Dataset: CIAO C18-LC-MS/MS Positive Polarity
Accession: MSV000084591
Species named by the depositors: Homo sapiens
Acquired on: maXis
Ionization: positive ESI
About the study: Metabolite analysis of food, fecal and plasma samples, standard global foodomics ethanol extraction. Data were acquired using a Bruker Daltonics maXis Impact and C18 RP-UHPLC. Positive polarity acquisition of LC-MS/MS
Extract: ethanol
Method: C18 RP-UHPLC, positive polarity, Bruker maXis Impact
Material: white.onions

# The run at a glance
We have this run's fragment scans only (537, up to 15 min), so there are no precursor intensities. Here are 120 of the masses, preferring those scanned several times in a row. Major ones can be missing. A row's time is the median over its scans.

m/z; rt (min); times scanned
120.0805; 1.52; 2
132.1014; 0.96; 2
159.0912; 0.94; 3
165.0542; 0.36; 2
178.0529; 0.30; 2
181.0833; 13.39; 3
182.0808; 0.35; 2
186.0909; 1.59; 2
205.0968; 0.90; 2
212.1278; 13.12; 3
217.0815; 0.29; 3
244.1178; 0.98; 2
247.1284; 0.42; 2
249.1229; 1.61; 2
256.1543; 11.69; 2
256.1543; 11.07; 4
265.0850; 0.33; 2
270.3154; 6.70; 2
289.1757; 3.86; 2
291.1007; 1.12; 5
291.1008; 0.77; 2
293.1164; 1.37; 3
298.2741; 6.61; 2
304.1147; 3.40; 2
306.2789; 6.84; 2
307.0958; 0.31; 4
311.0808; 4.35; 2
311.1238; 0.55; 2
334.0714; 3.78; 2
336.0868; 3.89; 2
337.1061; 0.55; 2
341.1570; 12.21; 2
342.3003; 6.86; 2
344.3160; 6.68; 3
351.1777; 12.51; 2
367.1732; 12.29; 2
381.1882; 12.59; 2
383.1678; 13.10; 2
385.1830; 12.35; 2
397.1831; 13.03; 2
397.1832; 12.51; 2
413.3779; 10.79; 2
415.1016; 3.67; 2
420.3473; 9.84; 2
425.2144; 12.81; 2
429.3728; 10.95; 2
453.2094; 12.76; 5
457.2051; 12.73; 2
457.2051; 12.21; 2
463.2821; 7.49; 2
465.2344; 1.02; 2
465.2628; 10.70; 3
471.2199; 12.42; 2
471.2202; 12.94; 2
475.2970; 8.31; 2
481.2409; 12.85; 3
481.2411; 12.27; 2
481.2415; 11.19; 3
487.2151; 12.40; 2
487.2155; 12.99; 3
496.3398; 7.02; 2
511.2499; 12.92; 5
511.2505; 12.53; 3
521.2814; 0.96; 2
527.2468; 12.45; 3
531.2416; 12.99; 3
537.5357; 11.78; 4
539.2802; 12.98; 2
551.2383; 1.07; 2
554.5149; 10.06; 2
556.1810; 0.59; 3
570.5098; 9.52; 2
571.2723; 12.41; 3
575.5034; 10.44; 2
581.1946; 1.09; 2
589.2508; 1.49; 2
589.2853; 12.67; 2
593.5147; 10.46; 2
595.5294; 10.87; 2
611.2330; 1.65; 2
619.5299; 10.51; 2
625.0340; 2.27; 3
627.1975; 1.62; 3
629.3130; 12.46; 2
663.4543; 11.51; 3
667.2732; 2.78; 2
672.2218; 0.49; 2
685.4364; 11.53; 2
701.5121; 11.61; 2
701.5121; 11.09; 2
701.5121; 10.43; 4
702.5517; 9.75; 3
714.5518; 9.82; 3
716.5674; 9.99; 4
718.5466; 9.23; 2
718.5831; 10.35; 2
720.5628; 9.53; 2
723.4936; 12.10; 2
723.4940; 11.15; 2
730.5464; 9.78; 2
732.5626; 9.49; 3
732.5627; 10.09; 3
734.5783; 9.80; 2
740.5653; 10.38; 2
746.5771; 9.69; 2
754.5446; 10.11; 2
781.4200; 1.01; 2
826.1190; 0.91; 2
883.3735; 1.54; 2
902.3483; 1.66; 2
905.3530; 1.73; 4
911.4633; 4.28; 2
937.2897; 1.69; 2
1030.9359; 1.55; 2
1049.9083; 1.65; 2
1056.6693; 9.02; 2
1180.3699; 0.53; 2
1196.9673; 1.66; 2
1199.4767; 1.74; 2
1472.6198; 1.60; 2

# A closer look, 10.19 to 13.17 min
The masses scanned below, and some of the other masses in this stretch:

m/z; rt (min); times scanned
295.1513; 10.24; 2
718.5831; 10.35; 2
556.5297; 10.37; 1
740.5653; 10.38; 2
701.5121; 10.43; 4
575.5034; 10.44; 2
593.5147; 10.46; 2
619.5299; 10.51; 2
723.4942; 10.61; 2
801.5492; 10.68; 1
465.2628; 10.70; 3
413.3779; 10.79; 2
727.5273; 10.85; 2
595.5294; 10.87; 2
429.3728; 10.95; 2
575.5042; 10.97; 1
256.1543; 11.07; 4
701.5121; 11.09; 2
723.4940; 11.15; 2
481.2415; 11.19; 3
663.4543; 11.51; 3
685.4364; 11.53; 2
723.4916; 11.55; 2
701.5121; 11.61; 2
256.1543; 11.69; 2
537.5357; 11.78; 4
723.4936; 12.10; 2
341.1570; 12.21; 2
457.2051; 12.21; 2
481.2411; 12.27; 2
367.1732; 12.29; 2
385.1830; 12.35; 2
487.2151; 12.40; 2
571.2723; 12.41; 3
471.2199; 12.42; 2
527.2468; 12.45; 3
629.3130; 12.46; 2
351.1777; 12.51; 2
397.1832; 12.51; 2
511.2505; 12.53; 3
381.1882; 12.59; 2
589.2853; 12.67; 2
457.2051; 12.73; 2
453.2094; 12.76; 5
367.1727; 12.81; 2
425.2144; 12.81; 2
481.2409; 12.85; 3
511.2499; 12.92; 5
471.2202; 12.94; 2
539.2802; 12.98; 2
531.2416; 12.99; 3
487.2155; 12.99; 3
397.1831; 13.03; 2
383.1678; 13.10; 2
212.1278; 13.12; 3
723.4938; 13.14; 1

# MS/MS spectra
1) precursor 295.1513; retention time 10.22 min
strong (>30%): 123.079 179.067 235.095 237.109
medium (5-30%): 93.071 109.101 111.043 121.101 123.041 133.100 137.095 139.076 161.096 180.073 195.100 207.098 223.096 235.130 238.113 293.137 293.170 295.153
[M+H]+ of C12H18N6O3; best candidate, uncertain: Puromycin aminonucleoside, CN(C)c1ncnc2c1ncn2C1OC(CO)C(N)C1O. The call may need more than this one scan. Estimated probability 0.52.
Fragment ions: 93.071 C7H9+; 109.101 C8H13+; 111.043 C6H7O2+; 139.076 C8H11O2+; 179.067 C6H7N6O+; 207.098 C8H11N6O+ loss of C4H8O2; 235.095 C11H13N3O3+•; 235.130 C10H15N6O+ loss of C2H4O2; 295.153 precursor
Structure candidates for C12H18N6O3 [M+H]+, most likely first: Puromycin aminonucleoside, CN(C)c1ncnc2c1ncn2C1OC(CO)C(N)C1O (0.52); CN(C)c1ncnc2c1ncn2C1OC(CO)C(O)C1N (0.03); not listed (0.45)

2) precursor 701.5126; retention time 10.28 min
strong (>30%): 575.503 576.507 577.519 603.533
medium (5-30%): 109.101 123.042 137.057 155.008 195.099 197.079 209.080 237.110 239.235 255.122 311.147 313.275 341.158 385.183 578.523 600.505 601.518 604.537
Tentatively CCCCCC=CCC=CCCCCCCCC(=O)OCC(COP(=O)(O)OCC)OC(=O)CCCCCCCCCCCCCCC or a related isomer (C39H73O8P, [M+H]+). Estimated probability 0.52.
Fragment ions: 109.101 C8H13+; 255.122 C13H19O5+; 575.503 C37H67O4+; 577.519 C37H69O4+; 601.518 C39H69O4+; 603.533 C39H71O4+ loss of H3PO4

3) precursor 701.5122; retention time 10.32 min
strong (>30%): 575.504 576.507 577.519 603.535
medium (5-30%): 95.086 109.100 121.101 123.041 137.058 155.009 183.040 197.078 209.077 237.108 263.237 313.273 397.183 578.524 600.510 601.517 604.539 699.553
Tentatively CCCCCC=CCC=CCCCCCCCC(=O)OCC(COP(=O)(O)OCC)OC(=O)CCCCCCCCCCCCCCC or a related isomer (C39H73O8P, [M+H]+). Estimated probability 0.52.
Fragment ions: 95.086 C7H11+; 109.100 C8H13+; 121.101 C9H13+; 155.009 C3H8O5P+; 263.237 C18H31O+; 313.273 C19H37O3+; 575.504 C37H67O4+; 577.519 C37H69O4+; 601.517 C39H69O4+; 603.535 C39H71O4+ loss of H3PO4

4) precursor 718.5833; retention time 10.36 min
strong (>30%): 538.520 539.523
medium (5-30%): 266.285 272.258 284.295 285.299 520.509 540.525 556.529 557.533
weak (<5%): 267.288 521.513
Probably HexCer 34:0;O3, C40H79NO9, as [M+H]+. Estimated probability 0.77.
Fragment ions: 266.285 C18H36N+; 272.258 C16H34NO2+; 284.295 C18H38NO+; 520.509 C34H66NO2+; 538.520 C34H68NO3+; 556.529 C34H70NO4+

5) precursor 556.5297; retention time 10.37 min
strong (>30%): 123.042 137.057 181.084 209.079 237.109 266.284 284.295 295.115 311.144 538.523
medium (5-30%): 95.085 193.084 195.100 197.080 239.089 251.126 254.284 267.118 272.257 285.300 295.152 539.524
Ion formula C34H70NO4+; adduct and structure open. Much of the strong signal is not assigned to this ion.

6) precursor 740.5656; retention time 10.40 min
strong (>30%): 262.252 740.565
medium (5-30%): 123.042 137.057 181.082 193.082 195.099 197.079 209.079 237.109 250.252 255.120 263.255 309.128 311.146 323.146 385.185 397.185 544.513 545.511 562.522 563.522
Appears at about the same time as scan 4, and the two masses fit one molecule, C40H79NO9, as [M+H]+ there and [M+Na]+ here. A weak lead: HexCer 34:0;O3, C40H79NO9, [M+Na]+. This ion alone may not settle the call. Estimated probability 0.69.
Fragment ions: 137.057 C6H10NaO2+; 195.099 C9H16NaO3+; 197.079 C8H14NaO4+; 250.252 C17H32N+; 255.120 C11H20NaO5+; 262.252 C18H32N+; 311.146 C14H24NaO6+; 545.511 C33H69O5+; 740.565 precursor

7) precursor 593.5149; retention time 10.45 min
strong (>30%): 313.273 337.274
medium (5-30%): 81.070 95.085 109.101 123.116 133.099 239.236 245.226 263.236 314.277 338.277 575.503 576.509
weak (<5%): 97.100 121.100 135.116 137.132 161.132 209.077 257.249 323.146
Best ion formula, uncertain: C37H69O5+.
Fragment ions: 81.070 C6H9+; 95.085 C7H11+; 97.100 C7H13+; 109.101 C8H13+; 123.116 C9H15+; 135.116 C10H15+; 161.132 C12H17+; 239.236 C16H31O+; 245.226 C18H29+; 263.236 C18H31O+; 313.273 C19H37O3+; 337.274 C21H37O3+; 575.503 C37H67O4+ loss of H2O

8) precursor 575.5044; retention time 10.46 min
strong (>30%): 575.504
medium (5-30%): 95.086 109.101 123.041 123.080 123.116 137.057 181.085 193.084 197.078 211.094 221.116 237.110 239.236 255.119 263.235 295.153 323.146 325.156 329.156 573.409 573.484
Best ion formula, uncertain: C37H67O4+.

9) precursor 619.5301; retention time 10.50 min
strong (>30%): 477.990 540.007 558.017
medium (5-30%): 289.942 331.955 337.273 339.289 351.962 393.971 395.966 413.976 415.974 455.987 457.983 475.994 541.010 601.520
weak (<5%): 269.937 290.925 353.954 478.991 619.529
Best ion formula, uncertain: C39H71O5+. Much of the strong signal is not assigned to this ion.

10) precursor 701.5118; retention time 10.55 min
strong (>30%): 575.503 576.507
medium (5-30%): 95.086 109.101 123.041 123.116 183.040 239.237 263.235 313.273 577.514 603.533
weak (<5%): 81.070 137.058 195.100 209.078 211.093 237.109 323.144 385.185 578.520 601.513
Tentatively CCCCCC=CCC=CCCCCCCCC(=O)OCC(COP(=O)(O)OCC)OC(=O)CCCCCCCCCCCCCCC or a related isomer (C39H73O8P, [M+H]+). Estimated probability 0.53. Class: Glycerophospholipids.
Fragment ions: 81.070 C6H9+; 95.086 C7H11+; 109.101 C8H13+; 123.116 C9H15+; 183.040 C5H12O5P+; 239.237 C16H31O+; 313.273 C19H37O3+; 575.503 C37H67O4+; 603.533 C39H71O4+ loss of H3PO4

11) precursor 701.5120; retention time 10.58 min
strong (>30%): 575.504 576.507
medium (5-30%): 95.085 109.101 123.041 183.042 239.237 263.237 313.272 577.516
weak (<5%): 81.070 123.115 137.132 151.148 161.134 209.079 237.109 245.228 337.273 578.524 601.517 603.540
Tentatively CCCCCC=CCC=CCCCCCCCC(=O)OCC(COP(=O)(O)OCC)OC(=O)CCCCCCCCCCCCCCC or a related isomer (C39H73O8P, [M+H]+). Estimated probability 0.52. Class: Glycerophospholipids.
Fragment ions: 81.070 C6H9+; 95.085 C7H11+; 109.101 C8H13+; 183.042 C5H12O5P+; 239.237 C16H31O+; 263.237 C18H31O+; 313.272 C19H37O3+; 575.504 C37H67O4+; 577.516 C37H69O4+; 601.517 C39H69O4+

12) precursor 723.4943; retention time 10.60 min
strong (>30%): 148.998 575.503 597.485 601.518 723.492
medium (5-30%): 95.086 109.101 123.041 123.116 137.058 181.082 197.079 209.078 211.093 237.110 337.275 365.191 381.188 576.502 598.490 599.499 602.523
Likely formula C39H73O8P ([M+Na]+, ion C39H73NaO8P+). Estimated probability 0.80. Class: Glycerophospholipids.
Fragment ions: 95.086 C7H11+; 109.101 C8H13+; 123.116 C9H15+; 137.058 C6H10NaO2+; 148.998 C2H7NaO4P+; 181.082 C8H14NaO3+; 197.079 C8H14NaO4+; 575.503 C37H67O4+; 599.499 C37H68NaO4+; 601.518 C37H70NaO4+; 723.492 precursor

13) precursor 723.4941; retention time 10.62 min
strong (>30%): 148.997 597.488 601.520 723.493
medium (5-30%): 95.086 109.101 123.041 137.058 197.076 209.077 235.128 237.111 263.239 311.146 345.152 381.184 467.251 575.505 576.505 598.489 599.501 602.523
Best ion formula, uncertain: C39H73NaO8P+.

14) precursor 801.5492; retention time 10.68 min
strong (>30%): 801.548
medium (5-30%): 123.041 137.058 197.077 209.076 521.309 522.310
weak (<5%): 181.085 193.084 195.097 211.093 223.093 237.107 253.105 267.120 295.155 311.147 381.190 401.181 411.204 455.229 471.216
Formula: undetermined. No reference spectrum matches.

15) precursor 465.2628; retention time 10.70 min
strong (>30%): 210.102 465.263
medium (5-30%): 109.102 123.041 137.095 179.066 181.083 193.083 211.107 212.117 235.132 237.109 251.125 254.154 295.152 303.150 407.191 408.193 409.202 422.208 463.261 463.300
Low-mass fragments fit 109.102 C8H13+. Formula: undetermined. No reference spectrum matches.

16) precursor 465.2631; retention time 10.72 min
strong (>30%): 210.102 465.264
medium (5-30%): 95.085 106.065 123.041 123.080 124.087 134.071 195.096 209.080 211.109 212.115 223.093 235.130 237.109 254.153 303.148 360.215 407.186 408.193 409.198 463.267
Low-mass fragments fit 123.080 C8H11O+, 106.065 C7H8N+, 95.085 C7H11+. Formula: undetermined. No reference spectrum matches.

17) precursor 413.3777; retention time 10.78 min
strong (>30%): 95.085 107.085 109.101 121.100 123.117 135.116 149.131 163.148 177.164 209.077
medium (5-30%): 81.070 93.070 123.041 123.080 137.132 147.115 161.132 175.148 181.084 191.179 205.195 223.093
Likely formula C29H48O ([M+H]+, ion C29H49O+). Estimated probability 0.82.
Fragment ions: 81.070 C6H9+; 93.070 C7H9+; 95.085 C7H11+; 107.085 C8H11+; 109.101 C8H13+; 121.100 C9H13+; 123.080 C8H11O+; 123.117 C9H15+; 135.116 C10H15+; 137.132 C10H17+; 149.131 C11H17+; 161.132 C12H17+; 163.148 C12H19+; 175.148 C13H19+; 177.164 C13H21+; 191.179 C14H23+; 205.195 C15H25+

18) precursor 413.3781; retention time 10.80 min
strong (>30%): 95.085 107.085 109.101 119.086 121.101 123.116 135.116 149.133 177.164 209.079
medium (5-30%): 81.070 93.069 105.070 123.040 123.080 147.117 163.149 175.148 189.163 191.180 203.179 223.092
Ion formula C29H49O+; adduct and structure open. Estimated probability 0.97.
Fragment ions: 81.070 C6H9+; 93.069 C7H9+; 95.085 C7H11+; 105.070 C8H9+; 107.085 C8H11+; 109.101 C8H13+; 119.086 C9H11+; 121.101 C9H13+; 123.080 C8H11O+; 123.116 C9H15+; 135.116 C10H15+; 147.117 C11H15+; 149.133 C11H17+; 175.148 C13H19+; 177.164 C13H21+; 189.163 C14H21+; 203.179 C15H23+

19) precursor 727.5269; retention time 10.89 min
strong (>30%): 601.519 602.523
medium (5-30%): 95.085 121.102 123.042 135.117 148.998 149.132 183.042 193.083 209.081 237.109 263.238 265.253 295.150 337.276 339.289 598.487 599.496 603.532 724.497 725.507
Tentatively CCCCCC=CCC=CCCCCCCCC(=O)OC(COC(=O)CCCCCCCC=CCCCCCCCC)COP(=O)(O)OCC or a related isomer (C41H75O8P, [M+H]+). Estimated probability 0.58.
Fragment ions: 95.085 C7H11+; 121.102 C9H13+; 135.117 C10H15+; 149.132 C11H17+; 183.042 C5H12O5P+; 263.238 C18H31O+; 265.253 C18H33O+; 339.289 C21H39O3+; 601.519 C39H69O4+; 603.532 C39H71O4+

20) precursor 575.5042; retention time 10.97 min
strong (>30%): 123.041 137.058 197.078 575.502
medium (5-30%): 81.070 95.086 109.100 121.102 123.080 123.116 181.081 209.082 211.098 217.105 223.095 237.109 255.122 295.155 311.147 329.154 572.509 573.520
Low-mass fragments fit 123.116 C9H15+, 123.080 C8H11O+, 121.102 C9H13+, 109.100 C8H13+, 81.070 C6H9+. Formula: undetermined. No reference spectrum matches.

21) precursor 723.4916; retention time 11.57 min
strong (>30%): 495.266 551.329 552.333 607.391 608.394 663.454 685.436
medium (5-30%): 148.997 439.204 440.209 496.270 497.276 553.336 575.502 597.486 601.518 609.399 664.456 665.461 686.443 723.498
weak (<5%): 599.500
Ion formula C39H73NaO8P+; adduct and structure open. This ion alone may not settle the call. Much of the strong signal is not assigned to this ion.

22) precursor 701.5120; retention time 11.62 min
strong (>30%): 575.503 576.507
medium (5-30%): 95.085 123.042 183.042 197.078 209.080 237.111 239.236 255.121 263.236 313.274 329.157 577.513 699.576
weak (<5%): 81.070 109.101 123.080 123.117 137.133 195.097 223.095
Tentatively CCCCCC=CCC=CCCCCCCCC(=O)OCC(COP(=O)(O)OCC)OC(=O)CCCCCCCCCCCCCCC or a related isomer (C39H73O8P, [M+H]+). Estimated probability 0.53. Class: Glycerophospholipids.
Fragment ions: 81.070 C6H9+; 95.085 C7H11+; 109.101 C8H13+; 123.117 C9H15+; 137.133 C10H17+; 239.236 C16H31O+; 255.121 C13H19O5+; 263.236 C18H31O+; 313.274 C19H37O3+; 575.503 C37H67O4+

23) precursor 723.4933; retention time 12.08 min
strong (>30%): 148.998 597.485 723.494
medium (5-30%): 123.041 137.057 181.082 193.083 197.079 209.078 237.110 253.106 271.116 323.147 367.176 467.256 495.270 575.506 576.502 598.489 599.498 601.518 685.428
Likely formula C39H73O8P ([M+Na]+, ion C39H73NaO8P+). Estimated probability 0.78.
Fragment ions: 137.057 C6H10NaO2+; 148.998 C2H7NaO4P+; 193.083 C9H14NaO3+; 197.079 C8H14NaO4+; 253.106 C13H17O5+; 599.498 C37H68NaO4+; 601.518 C37H70NaO4+; 723.494 precursor
Structure candidates for C39H73O8P [M+Na]+, most likely first: 1-palmitoyl-2-linoleoyl-glycero-3-phosphoethanol, CCCCCC=CCC=CCCCCCCCC(=O)OC(COC(=O)CCCCCCCCCCCCCCC)COP(=O)(O)OCC (0.21); CCCCCC=CCC=CCCCCCCCC(=O)OCC(COP(=O)(O)OCC)OC(=O)CCCCCCCCCCCCCCC (0.07); CCCCCC=CCC=CCCCCCCCCCC(=O)OC(COC(=O)CCCCCCCCCCCCC)COP(=O)(O)OCC (0.06); CCCCCC=CCCCCCCCC(=O)OCC(COP(=O)(O)OCC)OC(=O)CCCCCCCC=CCCCCCCCCC (0.06); not listed (0.60)

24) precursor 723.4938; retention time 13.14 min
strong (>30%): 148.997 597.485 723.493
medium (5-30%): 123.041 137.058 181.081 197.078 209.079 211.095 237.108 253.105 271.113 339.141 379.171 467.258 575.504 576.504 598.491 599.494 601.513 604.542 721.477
Likely 1-palmitoyl-2-linoleoyl-glycero-3-phosphoethanol, CCCCCC=CCC=CCCCCCCCC(=O)OC(COC(=O)CCCCCCCCCCCCCCC)COP(=O)(O)OCC or a close isomer (C39H73O8P, [M+Na]+). Estimated probability 0.74.
Fragment ions: 137.058 C6H10NaO2+; 148.997 C2H7NaO4P+; 197.078 C8H14NaO4+; 211.095 C9H16NaO4+; 253.105 C11H18NaO5+; 575.504 C37H67O4+; 601.513 C37H70NaO4+; 723.493 precursor
Structure candidates for C39H73O8P [M+Na]+, most likely first: 1-palmitoyl-2-linoleoyl-glycero-3-phosphoethanol, CCCCCC=CCC=CCCCCCCCC(=O)OC(COC(=O)CCCCCCCCCCCCCCC)COP(=O)(O)OCC (0.23); CCCCCC=CCC=CCCCCCCCC(=O)OC(COC(=O)C(C)CCCCCCCCCCCCC)COP(=O)(O)OCC (0.08); CCCCC=CCC=CCCCCCCCC(=O)OC(COC(=O)CCCCCCCCCCCCCCCC)COP(=O)(O)OCC (0.07); CCCC=CCC=CCCCCCCCC(=O)OC(COC(=O)CCCCCCCCCCCCCCCCC)COP(=O)(O)OCC (0.06); not listed (0.56)

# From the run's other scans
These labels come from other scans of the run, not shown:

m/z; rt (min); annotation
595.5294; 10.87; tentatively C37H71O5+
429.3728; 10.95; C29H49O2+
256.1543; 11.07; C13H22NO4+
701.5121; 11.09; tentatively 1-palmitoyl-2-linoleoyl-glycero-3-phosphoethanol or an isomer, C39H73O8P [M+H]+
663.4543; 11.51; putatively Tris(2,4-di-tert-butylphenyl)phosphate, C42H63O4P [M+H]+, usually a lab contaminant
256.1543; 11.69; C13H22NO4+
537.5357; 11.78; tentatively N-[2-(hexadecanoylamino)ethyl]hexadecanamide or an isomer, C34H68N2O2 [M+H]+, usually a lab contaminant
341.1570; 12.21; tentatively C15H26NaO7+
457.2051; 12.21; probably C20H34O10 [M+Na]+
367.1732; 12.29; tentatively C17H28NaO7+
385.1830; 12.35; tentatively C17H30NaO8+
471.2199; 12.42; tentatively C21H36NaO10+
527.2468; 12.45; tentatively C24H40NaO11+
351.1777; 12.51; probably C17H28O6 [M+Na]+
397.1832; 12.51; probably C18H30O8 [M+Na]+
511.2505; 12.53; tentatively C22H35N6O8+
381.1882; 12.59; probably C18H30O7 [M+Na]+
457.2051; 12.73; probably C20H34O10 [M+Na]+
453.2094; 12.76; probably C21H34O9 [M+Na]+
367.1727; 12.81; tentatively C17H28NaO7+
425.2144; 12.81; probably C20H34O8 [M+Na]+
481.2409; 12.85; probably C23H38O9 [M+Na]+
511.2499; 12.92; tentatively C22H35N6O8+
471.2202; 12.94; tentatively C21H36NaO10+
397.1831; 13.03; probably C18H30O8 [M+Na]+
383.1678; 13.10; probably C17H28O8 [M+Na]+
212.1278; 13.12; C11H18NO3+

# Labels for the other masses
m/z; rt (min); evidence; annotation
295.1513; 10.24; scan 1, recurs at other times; tentatively Puromycin aminonucleoside, C12H18N6O3 [M+H]+ (perhaps background, or a peak's tail)
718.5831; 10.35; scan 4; likely HexCer 34:0;O3, C40H79NO9 [M+H]+
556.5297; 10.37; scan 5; probably C34H70NO4+ (the spectrum may be mixed)
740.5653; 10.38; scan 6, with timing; probably [M+Na]+ of the molecule that gives 718.5831 (likely HexCer 34:0;O3)
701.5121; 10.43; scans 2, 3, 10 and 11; tentatively CCCCCC=CCC=CCCCCCCCC(=O)OCC(COP(=O)(O)OCC)OC(=O)CCCCCCCCCCCCCCC or an isomer, C39H73O8P [M+H]+
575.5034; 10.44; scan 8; tentatively C37H67O4+
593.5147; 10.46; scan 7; tentatively C37H69O5+
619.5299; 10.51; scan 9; tentatively C39H71O5+ (the spectrum may be mixed)
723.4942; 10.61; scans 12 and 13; probably C39H73O8P [M+Na]+
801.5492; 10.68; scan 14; unknown
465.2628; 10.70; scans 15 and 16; unknown
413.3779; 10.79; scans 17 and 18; probably C29H48O [M+H]+
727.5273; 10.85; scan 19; tentatively CCCCCC=CCC=CCCCCCCCC(=O)OC(COC(=O)CCCCCCCC=CCCCCCCCC)COP(=O)(O)OCC or an isomer, C41H75O8P [M+H]+
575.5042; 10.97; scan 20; unknown
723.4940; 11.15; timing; probably [M+Na]+ of the molecule that gives 701.5121 (C39H73O8P)
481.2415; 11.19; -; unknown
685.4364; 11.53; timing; probably [M+Na]+ of the molecule that gives 663.4543 (putatively Tris(2,4-di-tert-butylphenyl)phosphate), usually a lab contaminant
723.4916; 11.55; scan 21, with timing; probably [M+Na]+ of the molecule that gives 701.5121 (C39H73O8P)
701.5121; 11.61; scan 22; tentatively CCCCCC=CCC=CCCCCCCCC(=O)OCC(COP(=O)(O)OCC)OC(=O)CCCCCCCCCCCCCCC or an isomer, C39H73O8P [M+H]+
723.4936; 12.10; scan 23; probably C39H73O8P [M+Na]+
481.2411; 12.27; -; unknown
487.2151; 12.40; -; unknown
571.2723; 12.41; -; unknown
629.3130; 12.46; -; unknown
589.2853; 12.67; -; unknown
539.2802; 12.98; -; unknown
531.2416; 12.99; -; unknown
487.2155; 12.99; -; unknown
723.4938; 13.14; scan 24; likely 1-palmitoyl-2-linoleoyl-glycero-3-phosphoethanol or an isomer, C39H73O8P [M+Na]+

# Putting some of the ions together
- At 10.35 min, 2 masses probably come from one molecule, likely HexCer 34:0;O3 (C40H79NO9): 718.5831 [M+H]+ and 740.5653 [M+Na]+.
- At 11.09 min, 2 masses probably come from one molecule, tentatively 1-palmitoyl-2-linoleoyl-glycero-3-phosphoethanol or an isomer (C39H73O8P): 701.5121 [M+H]+ and 723.4940 [M+Na]+.
- At 11.51 min, 2 masses probably come from one molecule, putatively Tris(2,4-di-tert-butylphenyl)phosphate (C42H63O4P), usually a lab contaminant: 663.4543 [M+H]+ and 685.4364 [M+Na]+.
- At 11.61 min, 2 masses probably come from one molecule, tentatively CCCCCC=CCC=CCCCCCCCC(=O)OCC(COP(=O)(O)OCC)OC(=O)CCCCCCCCCCCCCCC or an isomer (C39H73O8P): 701.5121 [M+H]+ and 723.4916 [M+Na]+.